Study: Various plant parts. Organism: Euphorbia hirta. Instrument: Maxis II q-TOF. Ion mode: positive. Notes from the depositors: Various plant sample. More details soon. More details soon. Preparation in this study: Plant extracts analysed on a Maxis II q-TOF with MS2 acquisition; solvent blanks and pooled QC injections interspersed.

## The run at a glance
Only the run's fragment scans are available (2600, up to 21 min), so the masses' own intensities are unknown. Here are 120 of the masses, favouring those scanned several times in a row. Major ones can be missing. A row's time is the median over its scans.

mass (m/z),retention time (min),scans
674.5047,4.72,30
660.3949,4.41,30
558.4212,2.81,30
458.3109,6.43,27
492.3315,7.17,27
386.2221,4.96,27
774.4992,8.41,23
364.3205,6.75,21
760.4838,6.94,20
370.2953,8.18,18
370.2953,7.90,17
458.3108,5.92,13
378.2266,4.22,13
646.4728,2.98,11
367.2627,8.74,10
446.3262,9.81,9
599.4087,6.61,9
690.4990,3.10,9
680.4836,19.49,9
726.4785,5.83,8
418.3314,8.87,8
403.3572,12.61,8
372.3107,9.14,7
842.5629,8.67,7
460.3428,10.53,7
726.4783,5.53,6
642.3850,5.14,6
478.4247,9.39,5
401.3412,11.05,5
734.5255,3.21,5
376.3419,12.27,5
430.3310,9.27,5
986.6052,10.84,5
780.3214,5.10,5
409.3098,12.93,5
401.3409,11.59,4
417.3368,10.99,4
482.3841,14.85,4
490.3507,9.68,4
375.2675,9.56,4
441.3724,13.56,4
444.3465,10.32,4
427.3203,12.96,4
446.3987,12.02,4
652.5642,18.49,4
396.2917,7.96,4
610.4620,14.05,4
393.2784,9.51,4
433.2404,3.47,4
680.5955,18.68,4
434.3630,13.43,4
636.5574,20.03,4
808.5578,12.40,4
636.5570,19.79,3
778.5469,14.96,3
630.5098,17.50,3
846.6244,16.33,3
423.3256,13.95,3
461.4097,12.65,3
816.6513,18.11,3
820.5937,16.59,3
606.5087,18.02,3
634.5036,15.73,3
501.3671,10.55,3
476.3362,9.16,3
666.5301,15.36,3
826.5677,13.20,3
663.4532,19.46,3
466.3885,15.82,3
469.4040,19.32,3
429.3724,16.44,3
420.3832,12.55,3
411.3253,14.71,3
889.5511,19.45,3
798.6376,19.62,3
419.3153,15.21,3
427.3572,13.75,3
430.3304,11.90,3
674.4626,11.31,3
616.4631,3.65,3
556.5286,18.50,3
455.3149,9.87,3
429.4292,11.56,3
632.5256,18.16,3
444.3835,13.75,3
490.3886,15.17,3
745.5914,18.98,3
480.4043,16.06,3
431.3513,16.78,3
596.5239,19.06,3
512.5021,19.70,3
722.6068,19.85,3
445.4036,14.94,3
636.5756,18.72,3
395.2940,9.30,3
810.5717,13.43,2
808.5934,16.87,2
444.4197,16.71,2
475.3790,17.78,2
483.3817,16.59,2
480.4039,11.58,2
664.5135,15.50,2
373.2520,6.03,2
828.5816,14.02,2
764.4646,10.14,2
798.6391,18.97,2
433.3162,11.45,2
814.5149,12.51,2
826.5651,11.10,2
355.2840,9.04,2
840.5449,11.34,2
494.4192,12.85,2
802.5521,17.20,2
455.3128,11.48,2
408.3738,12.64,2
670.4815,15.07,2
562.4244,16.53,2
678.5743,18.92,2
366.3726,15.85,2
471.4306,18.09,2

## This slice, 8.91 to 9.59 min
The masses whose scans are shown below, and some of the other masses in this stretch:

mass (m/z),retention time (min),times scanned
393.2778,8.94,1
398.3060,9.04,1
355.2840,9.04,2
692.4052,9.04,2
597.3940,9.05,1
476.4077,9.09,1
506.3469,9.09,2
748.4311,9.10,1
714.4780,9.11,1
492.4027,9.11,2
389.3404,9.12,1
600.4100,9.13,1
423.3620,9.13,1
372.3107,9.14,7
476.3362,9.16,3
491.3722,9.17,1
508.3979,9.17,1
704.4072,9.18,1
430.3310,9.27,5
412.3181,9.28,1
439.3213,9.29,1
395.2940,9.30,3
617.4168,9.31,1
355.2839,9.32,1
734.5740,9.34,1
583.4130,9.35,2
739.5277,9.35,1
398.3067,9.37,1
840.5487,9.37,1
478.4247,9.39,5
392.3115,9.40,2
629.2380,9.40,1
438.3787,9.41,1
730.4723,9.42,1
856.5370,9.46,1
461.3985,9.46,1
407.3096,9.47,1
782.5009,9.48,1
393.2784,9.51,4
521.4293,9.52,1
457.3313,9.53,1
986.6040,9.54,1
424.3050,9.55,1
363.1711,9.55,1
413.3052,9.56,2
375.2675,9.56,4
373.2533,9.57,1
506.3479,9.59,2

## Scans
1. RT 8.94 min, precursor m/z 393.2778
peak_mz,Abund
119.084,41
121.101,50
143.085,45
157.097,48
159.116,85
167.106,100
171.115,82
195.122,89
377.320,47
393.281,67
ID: Fragments with one fitting formula: 157.097 C7H13N2O2+, 143.085 C11H11+.

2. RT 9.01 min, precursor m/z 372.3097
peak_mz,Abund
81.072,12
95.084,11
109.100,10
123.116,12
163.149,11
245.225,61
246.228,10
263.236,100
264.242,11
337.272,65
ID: Best ion formula, uncertain: C21H42NO4+. Another ion of the same compound would help confirm this.
Peak assignments: 337.272: C21H37O3+ (H2O + NH3 lost); 263.236: C18H31O+; 245.225: C18H29+

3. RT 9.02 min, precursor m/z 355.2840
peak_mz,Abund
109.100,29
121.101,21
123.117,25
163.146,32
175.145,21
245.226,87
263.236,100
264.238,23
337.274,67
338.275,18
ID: Lipid MG 18:2 (C21H38O4, [M+H]+), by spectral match. Belongs to monoacylglycerol.
Peak assignments: 337.274: C21H37O3+ (H2O lost); 263.236: C18H31O+ (C3H8O3 lost); 245.226: C18H29+; 109.100: C8H13+

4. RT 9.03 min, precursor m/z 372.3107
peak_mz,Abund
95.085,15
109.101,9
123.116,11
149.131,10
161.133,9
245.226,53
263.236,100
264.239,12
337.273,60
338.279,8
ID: [M+NH4]+ of MG 18:2, C21H38O4.
Peak assignments: 337.273: C21H37O3+ (H2O + NH3 lost); 263.236: C18H31O+; 245.226: C18H29+; 109.101: C8H13+; 95.085: C7H11+

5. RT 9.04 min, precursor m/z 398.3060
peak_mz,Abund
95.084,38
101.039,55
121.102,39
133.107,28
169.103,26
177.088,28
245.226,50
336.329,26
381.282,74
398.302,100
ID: Fragments with one fitting formula: 101.039 C8H5+.

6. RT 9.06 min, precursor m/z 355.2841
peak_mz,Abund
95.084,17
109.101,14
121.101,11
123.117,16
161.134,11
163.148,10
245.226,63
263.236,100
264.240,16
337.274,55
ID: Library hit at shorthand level: MG 18:2 | C21H38O4 | [M+H]+. Class: monoacylglycerol.
Peak assignments: 337.274: C21H37O3+ (H2O lost); 263.236: C18H31O+ (C3H8O3 lost); 245.226: C18H29+; 163.148: C12H19+; 109.101: C8H13+; 95.084: C7H11+

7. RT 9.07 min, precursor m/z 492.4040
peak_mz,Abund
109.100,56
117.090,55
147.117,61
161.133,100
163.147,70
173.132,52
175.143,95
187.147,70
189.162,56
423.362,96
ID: Best ion formula, uncertain: C30H54NO4+.

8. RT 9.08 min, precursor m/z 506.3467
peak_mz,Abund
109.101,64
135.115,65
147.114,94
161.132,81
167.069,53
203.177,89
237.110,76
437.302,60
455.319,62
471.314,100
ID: Fragments with one fitting formula: 109.101 C8H13+.

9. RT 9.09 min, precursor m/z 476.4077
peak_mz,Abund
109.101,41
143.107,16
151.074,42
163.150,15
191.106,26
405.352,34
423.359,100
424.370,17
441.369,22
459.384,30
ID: Likely formula C30H50O3 ([M+NH4]+, ion C30H54NO3+). A better scan would help confirm this.
Peak assignments: 459.384: C30H51O3+ (NH3 lost); 424.370: C30H48O+•; 405.352: C30H45+; 191.106: C12H15O2+; 151.074: C9H11O2+; 143.107: C8H15O2+; 109.101: C8H13+

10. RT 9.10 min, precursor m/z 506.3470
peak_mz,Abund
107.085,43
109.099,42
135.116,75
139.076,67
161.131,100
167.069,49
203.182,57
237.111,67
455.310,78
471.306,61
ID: Fragments with one fitting formula: 107.085 C8H11+.

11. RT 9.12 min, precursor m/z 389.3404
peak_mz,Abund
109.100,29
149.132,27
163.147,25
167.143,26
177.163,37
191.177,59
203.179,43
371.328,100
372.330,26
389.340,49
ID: Ion formula C26H45O2+; adduct and structure open.

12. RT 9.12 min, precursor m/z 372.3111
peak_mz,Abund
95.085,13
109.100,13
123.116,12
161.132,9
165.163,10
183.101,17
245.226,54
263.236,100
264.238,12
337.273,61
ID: [M+NH4]+ of MG 18:2, C21H38O4.
Peak assignments: 337.273: C21H37O3+ (H2O + NH3 lost); 263.236: C18H31O+; 245.226: C18H29+; 183.101: C10H15O3+; 165.163: C12H21+; 109.100: C8H13+; 95.085: C7H11+

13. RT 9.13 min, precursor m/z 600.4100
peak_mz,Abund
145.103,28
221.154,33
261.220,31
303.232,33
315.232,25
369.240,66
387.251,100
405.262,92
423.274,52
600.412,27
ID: Best ion formula, uncertain: C32H58NO9+.

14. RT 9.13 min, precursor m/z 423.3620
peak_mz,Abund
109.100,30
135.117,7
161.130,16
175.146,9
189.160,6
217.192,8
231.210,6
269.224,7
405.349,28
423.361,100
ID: Ion formula C30H47O+; adduct and structure open.

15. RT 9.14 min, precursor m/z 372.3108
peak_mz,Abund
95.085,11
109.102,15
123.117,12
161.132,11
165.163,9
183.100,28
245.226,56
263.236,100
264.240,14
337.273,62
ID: Likely formula C21H38O4 ([M+NH4]+, ion C21H42NO4+).
Peak assignments: 337.273: C21H37O3+ (H2O + NH3 lost); 263.236: C18H31O+; 245.226: C18H29+; 183.100: C10H15O3+; 165.163: C12H21+; 109.102: C8H13+; 95.085: C7H11+

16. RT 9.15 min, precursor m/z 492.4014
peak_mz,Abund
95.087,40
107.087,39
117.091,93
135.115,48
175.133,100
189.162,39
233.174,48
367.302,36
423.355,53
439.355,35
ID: Fragments with one fitting formula: 117.091 C6H13O2+.

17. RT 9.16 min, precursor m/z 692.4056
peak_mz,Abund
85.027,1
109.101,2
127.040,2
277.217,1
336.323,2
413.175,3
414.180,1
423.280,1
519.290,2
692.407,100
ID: Fragments with one fitting formula: 109.101 C8H13+.

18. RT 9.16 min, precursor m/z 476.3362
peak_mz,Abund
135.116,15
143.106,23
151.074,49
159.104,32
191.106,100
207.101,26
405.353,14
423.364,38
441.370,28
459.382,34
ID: Best ion formula, uncertain: C28H46NO5+.
Peak assignments: 207.101: C12H15O3+; 191.106: C12H15O2+; 159.104: C11H13N+•; 151.074: C9H11O2+; 143.106: C8H15O2+

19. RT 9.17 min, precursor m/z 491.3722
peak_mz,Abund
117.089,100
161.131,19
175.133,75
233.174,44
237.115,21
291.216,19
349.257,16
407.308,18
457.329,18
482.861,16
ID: Best ion formula, uncertain: C30H51O5+. Much of the strong signal is not assigned to this ion.

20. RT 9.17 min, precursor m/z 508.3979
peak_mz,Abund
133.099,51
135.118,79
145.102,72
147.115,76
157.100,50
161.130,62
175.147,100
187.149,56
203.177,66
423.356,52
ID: Ion formula C30H54NO5+; adduct and structure open. A better scan would help confirm this.

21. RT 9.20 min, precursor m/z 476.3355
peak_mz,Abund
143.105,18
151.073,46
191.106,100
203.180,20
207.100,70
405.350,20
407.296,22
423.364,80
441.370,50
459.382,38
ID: Best ion formula, uncertain: C28H46NO5+.

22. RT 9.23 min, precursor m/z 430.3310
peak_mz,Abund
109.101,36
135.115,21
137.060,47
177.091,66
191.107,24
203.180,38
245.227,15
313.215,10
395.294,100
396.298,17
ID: Likely formula C27H40O3 ([M+NH4]+, ion C27H44NO3+). Likely class: Prenol lipids.
Peak assignments: 395.294: C27H39O2+ (H2O + NH3 lost); 313.215: C21H29O2+; 245.227: C18H29+; 203.180: C15H23+; 191.107: C12H15O2+; 177.091: C11H13O2+; 137.060: C8H9O2+; 109.101: C8H13+
Possible structures for C27H40O3 [M+NH4]+ (probability): CC(C)=CC(O)CC(C)=CCCC(C)=CCCC1(C)CCc2cc(O)cc(C)c2O1 10%; CC(=CCCC1(C)CCc2cc(O)cc(C)c2O1)CCC=C(C)CCC1OC1(C)C 4%; none of these 86%

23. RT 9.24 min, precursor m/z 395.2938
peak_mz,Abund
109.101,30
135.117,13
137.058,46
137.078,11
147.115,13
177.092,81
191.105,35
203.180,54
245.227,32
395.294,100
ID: Elutes with scan 22, and together they fit one molecule, C27H40O3, as [M+NH4]+ there and [M+H-H2O]+ here. So this ion is probably C27H39O2+.

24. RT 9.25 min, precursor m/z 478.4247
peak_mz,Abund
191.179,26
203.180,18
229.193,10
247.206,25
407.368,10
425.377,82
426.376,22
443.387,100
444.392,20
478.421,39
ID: [M+NH4]+ of C30H52O3; a weak lead is Cabraleadiol, CC(C)(O)C1CCC(C)(C2CCC3(C)C2CCC2C4(C)CCC(O)C(C)(C)C4CCC23C)O1 or something close to it.
Peak assignments: 478.421: C30H56NO3+ precursor; 443.387: C30H51O2+ (H2O + NH3 lost); 425.377: C30H49O+ (2 H2O + NH3 lost); 407.368: C30H47+; 203.180: C15H23+; 191.179: C14H23+
Possible structures for C30H52O3 [M+NH4]+ (probability): Cabraleadiol, CC(C)(O)C1CCC(C)(C2CCC3(C)C2CCC2C4(C)CCC(O)C(C)(C)C4CCC23C)O1 18%; C=C(CCC(O)C(C)(C)O)C1CCC2(C)C1CCC1C3(C)CCC(O)C(C)(C)C3CCC12C 4%; Protopanaxadiol, CC(C)=CCCC(C)(O)C1CCC2(C)C1C(O)CC1C3(C)CCC(O)C(C)(C)C3CCC12C 3%; none of these 75%

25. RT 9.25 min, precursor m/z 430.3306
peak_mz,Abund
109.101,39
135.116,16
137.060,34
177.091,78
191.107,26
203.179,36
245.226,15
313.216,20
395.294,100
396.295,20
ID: Likely formula C27H40O3 ([M+NH4]+, ion C27H44NO3+). Likely class: Prenol lipids.
Peak assignments: 395.294: C27H39O2+ (H2O + NH3 lost); 313.216: C21H29O2+; 245.226: C18H29+; 203.179: C15H23+; 191.107: C12H15O2+; 177.091: C11H13O2+; 137.060: C8H9O2+; 109.101: C8H13+
Possible structures for C27H40O3 [M+NH4]+ (probability): CC(C)=CC(O)CC(C)=CCCC(C)=CCCC1(C)CCc2cc(O)cc(C)c2O1 10%; CC(=CCCC1(C)CCc2cc(O)cc(C)c2O1)CCC=C(C)CCC1OC1(C)C 4%; none of these 86%

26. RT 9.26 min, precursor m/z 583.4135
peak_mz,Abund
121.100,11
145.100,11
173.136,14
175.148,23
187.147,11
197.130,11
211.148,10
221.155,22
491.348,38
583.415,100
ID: Ion formula C40H55O3+; adduct and structure open.

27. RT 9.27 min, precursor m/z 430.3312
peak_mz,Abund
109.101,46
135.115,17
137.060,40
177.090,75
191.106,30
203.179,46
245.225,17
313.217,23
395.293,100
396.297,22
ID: Likely formula C27H40O3 ([M+NH4]+, ion C27H44NO3+). Likely class: Prenol lipids.
Peak assignments: 395.293: C27H39O2+ (H2O + NH3 lost); 203.179: C15H23+; 191.106: C12H15O2+; 177.090: C11H13O2+; 137.060: C8H9O2+; 109.101: C8H13+
Possible structures for C27H40O3 [M+NH4]+ (probability): CC(C)=CC(O)CC(C)=CCCC(C)=CCCC1(C)CCc2cc(O)cc(C)c2O1 10%; CC(=CCCC1(C)CCc2cc(O)cc(C)c2O1)CCC=C(C)CCC1OC1(C)C 4%; none of these 86%

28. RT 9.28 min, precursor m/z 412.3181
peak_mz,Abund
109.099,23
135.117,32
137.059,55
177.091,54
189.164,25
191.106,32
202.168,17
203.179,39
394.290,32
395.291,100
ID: Neutral losses: NH3 to 395.291.

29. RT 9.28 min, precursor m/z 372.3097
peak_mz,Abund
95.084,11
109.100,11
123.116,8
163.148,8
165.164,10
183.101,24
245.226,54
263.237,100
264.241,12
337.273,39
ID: [M+NH4]+ of MG 18:2, C21H38O4.
Peak assignments: 337.273: C21H37O3+ (H2O + NH3 lost); 263.237: C18H31O+; 245.226: C18H29+; 183.101: C10H15O3+; 165.164: C12H21+; 163.148: C12H19+; 95.084: C7H11+

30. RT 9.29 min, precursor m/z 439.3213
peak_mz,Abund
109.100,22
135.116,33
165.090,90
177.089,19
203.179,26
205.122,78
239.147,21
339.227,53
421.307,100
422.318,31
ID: Best ion formula, uncertain: C29H43O3+.
Peak assignments: 422.318: C29H42O2+•; 205.122: C13H17O2+; 203.179: C15H23+; 165.090: C10H13O2+; 109.100: C8H13+

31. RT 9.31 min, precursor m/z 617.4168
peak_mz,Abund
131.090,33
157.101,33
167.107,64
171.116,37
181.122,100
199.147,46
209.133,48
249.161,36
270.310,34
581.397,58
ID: Best ion formula, uncertain: C40H57O5+. A better scan would help confirm this.

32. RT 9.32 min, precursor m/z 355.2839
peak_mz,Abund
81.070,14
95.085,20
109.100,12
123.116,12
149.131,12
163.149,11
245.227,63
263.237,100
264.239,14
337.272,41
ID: MG 18:2, C21H38O4, [M+H]+ (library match). Class: monoacylglycerol.
Peak assignments: 337.272: C21H37O3+ (H2O lost); 263.237: C18H31O+ (C3H8O3 lost); 245.227: C18H29+; 109.100: C8H13+; 95.085: C7H11+; 81.070: C6H9+

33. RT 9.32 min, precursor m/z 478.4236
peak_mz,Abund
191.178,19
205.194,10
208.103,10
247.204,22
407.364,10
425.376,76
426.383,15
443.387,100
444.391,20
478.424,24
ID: Likely formula C30H52O3 ([M+NH4]+, ion C30H56NO3+).
Peak assignments: 478.424: C30H56NO3+ precursor; 443.387: C30H51O2+ (H2O + NH3 lost); 425.376: C30H49O+ (2 H2O + NH3 lost); 205.194: C15H25+; 191.178: C14H23+
Possible structures for C30H52O3 [M+NH4]+ (probability): Cabraleadiol, CC(C)(O)C1CCC(C)(C2CCC3(C)C2CCC2C4(C)CCC(O)C(C)(C)C4CCC23C)O1 18%; C=C(CCC(O)C(C)(C)O)C1CCC2(C)C1CCC1C3(C)CCC(O)C(C)(C)C3CCC12C 4%; Protopanaxadiol, CC(C)=CCCC(C)(O)C1CCC2(C)C1C(O)CC1C3(C)CCC(O)C(C)(C)C3CCC12C 3%; none of these 75%

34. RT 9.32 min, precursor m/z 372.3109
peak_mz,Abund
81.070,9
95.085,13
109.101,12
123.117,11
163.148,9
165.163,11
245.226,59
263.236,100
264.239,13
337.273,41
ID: [M+NH4]+ of MG 18:2, C21H38O4.
Peak assignments: 337.273: C21H37O3+ (H2O + NH3 lost); 263.236: C18H31O+; 245.226: C18H29+; 165.163: C12H21+; 163.148: C12H19+; 109.101: C8H13+; 95.085: C7H11+; 81.070: C6H9+

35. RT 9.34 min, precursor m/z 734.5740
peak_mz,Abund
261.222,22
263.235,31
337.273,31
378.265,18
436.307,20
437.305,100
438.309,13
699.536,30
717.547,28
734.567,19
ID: Neutral losses: NH3 to 717.547, H2O + NH3 to 699.536.

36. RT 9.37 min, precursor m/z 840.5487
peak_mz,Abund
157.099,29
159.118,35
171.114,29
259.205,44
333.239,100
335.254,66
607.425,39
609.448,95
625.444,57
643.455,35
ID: No confident match or formula.

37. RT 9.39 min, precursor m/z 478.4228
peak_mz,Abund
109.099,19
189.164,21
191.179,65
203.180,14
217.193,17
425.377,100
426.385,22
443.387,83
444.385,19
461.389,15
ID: [M+NH4]+ of C30H52O3; a weak lead is Cabraleadiol, CC(C)(O)C1CCC(C)(C2CCC3(C)C2CCC2C4(C)CCC(O)C(C)(C)C4CCC23C)O1 or something close to it.
Peak assignments: 443.387: C30H51O2+ (H2O + NH3 lost); 426.385: C30H50O+•; 425.377: C30H49O+ (2 H2O + NH3 lost); 203.180: C15H23+; 191.179: C14H23+; 189.164: C14H21+
Possible structures for C30H52O3 [M+NH4]+ (probability): Cabraleadiol, CC(C)(O)C1CCC(C)(C2CCC3(C)C2CCC2C4(C)CCC(O)C(C)(C)C4CCC23C)O1 18%; C=C(CCC(O)C(C)(C)O)C1CCC2(C)C1CCC1C3(C)CCC(O)C(C)(C)C3CCC12C 4%; Protopanaxadiol, CC(C)=CCCC(C)(O)C1CCC2(C)C1C(O)CC1C3(C)CCC(O)C(C)(C)C3CCC12C 3%; none of these 75%

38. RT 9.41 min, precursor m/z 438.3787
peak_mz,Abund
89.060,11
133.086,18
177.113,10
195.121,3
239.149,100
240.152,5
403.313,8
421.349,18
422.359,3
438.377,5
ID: Best ion formula, uncertain: C23H52NO6+. The call may need more than this one scan.
Peak assignments: 438.377: C23H52NO6+ precursor; 239.149: C10H23O6+
Possible structures for C23H48O6 [M+NH4]+ (probability): 2-[2-[2-[2-(2-tridecoxyethoxy)ethoxy]ethoxy]ethoxy]ethanol, CCCCCCCCCCCCCOCCOCCOCCOCCOCCO 15%; none of these 85%

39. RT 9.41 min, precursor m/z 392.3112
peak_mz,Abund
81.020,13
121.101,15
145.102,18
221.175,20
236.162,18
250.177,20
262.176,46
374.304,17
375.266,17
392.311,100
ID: Best ion formula, uncertain: C22H43NNaO3+. Another ion of the same compound would help confirm this.
Peak assignments: 392.311: C22H43NNaO3+ precursor; 262.176: C14H25NNaO2+; 250.177: C13H25NNaO2+; 236.162: C12H23NNaO2+; 145.102: C11H13+; 81.020: C4H3NO+•

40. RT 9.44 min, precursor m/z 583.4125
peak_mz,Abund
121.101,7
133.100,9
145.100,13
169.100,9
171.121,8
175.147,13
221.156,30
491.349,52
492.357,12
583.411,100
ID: Best ion formula, uncertain: C40H55O3+. A better scan would help confirm this.
Peak assignments: 583.411: C40H55O3+ precursor; 492.357: C33H48O3+•; 491.349: C33H47O3+ (C7H8 lost); 169.100: C13H13+; 145.100: C11H13+

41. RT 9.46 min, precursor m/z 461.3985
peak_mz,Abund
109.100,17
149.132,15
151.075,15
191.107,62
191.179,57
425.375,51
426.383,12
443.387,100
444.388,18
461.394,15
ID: This mass peaks at the same time as that of scan 24, and together they fit one molecule, C30H52O3, as [M+NH4]+ there and [M+H]+ here. Without that clue: [M+H]+ of C30H52O3; best candidate, uncertain: Protopanaxadiol, CC(C)=CCCC(C)(O)C1CCC2(C)C1C(O)CC1C3(C)CCC(O)C(C)(C)C3CCC12C. Likely class: Prenol lipids.
Peak assignments: 461.394: C30H53O3+ precursor; 443.387: C30H51O2+ (H2O lost); 426.383: C30H50O+•; 425.375: C30H49O+ (2 H2O lost); 191.179: C14H23+; 191.107: C12H15O2+; 151.075: C9H11O2+
Possible structures for C30H52O3 [M+H]+ (probability): Protopanaxadiol, CC(C)=CCCC(C)(O)C1CCC2(C)C1C(O)CC1C3(C)CCC(O)C(C)(C)C3CCC12C 57%; Panaxadiol, CC1(C)CCCC(C)(C2CCC3(C)C2C(O)CC2C4(C)CCC(O)C(C)(C)C4CCC23C)O1 10%; CC1C2C3CCC4C5(C)CCC(O)C(C)(C)C5CCC4(C)C3(C)CCC2(CO)CCC1(C)O 7%; none of these 26%

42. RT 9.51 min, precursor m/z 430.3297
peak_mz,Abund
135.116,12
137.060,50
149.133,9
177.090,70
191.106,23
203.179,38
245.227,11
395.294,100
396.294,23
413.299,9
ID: Likely formula C27H40O3 ([M+NH4]+, ion C27H44NO3+). Likely class: Prenol lipids.
Peak assignments: 395.294: C27H39O2+ (H2O + NH3 lost); 203.179: C15H23+; 191.106: C12H15O2+; 177.090: C11H13O2+; 137.060: C8H9O2+
Possible structures for C27H40O3 [M+NH4]+ (probability): CC(C)=CC(O)CC(C)=CCCC(C)=CCCC1(C)CCc2cc(O)cc(C)c2O1 10%; CC(=CCCC1(C)CCc2cc(O)cc(C)c2O1)CCC=C(C)CCC1OC1(C)C 4%; none of these 86%

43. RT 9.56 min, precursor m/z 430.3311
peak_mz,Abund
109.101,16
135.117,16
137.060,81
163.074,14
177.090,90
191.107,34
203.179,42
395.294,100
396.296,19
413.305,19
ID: Ion formula C27H44NO3+; adduct and structure open. Likely class: Prenol lipids.
Peak assignments: 413.305: C27H41O3+ (NH3 lost); 395.294: C27H39O2+ (H2O + NH3 lost); 203.179: C15H23+; 191.107: C12H15O2+; 177.090: C11H13O2+; 163.074: C10H11O2+; 137.060: C8H9O2+; 109.101: C8H13+

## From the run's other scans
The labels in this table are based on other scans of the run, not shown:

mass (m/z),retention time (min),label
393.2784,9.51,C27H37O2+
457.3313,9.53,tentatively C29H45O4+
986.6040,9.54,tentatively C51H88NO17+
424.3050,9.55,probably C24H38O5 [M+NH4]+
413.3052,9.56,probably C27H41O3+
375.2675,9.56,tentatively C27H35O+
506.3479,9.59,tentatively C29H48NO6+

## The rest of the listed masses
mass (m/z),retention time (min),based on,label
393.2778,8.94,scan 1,no label
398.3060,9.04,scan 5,no label
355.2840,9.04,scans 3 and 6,"putatively MG 18:2, C21H38O4 [M+H]+"
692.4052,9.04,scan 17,no label
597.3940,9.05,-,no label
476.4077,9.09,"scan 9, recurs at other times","probably C30H50O3 [M+NH4]+ (perhaps background, or a peak's tail)"
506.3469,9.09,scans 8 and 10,no label
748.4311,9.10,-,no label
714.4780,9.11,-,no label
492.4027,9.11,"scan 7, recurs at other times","tentatively C30H54NO4+ (perhaps background, or a peak's tail)"
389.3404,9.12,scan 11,probably C26H45O2+
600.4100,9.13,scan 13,tentatively C32H58NO9+
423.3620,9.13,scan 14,probably C30H47O+
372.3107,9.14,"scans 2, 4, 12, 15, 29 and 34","MG 18:2, C21H38O4 [M+NH4]+"
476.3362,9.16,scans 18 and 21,tentatively C28H46NO5+
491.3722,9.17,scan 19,tentatively C30H51O5+ (the spectrum may be mixed)
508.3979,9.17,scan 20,probably C30H54NO5+
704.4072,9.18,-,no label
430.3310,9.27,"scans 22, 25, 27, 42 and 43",probably C27H40O3 [M+NH4]+
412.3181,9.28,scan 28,no label
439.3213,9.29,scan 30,tentatively C29H43O3+
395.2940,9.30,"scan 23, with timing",probably [M+H-H2O]+ of the molecule that gives 430.3310 (C27H40O3)
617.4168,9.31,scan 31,tentatively C40H57O5+
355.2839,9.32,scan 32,"putatively MG 18:2, C21H38O4 [M+H]+"
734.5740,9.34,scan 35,no label
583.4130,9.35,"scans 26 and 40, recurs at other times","probably C40H55O3+ (perhaps background, or a peak's tail)"
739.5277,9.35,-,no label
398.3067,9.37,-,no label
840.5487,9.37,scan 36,no label
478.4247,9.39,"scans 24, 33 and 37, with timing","tentatively Cabraleadiol or an isomer, C30H52O3 [M+NH4]+, though it may just be [M+NH4]+ of the molecule that gives 461.3985 (tentatively Protopanaxadiol)"
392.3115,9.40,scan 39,tentatively C22H43NNaO3+
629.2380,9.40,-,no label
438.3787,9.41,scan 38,tentatively C23H52NO6+
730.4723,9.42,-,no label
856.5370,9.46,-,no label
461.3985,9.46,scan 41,"tentatively Protopanaxadiol, C30H52O3 [M+H]+"
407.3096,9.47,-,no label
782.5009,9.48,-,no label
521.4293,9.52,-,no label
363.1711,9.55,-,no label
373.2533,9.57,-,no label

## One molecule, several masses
- At 9.27 min, 2 masses probably come from one molecule, C27H40O3: 430.3310 [M+NH4]+ and 395.2940 [M+H-H2O]+.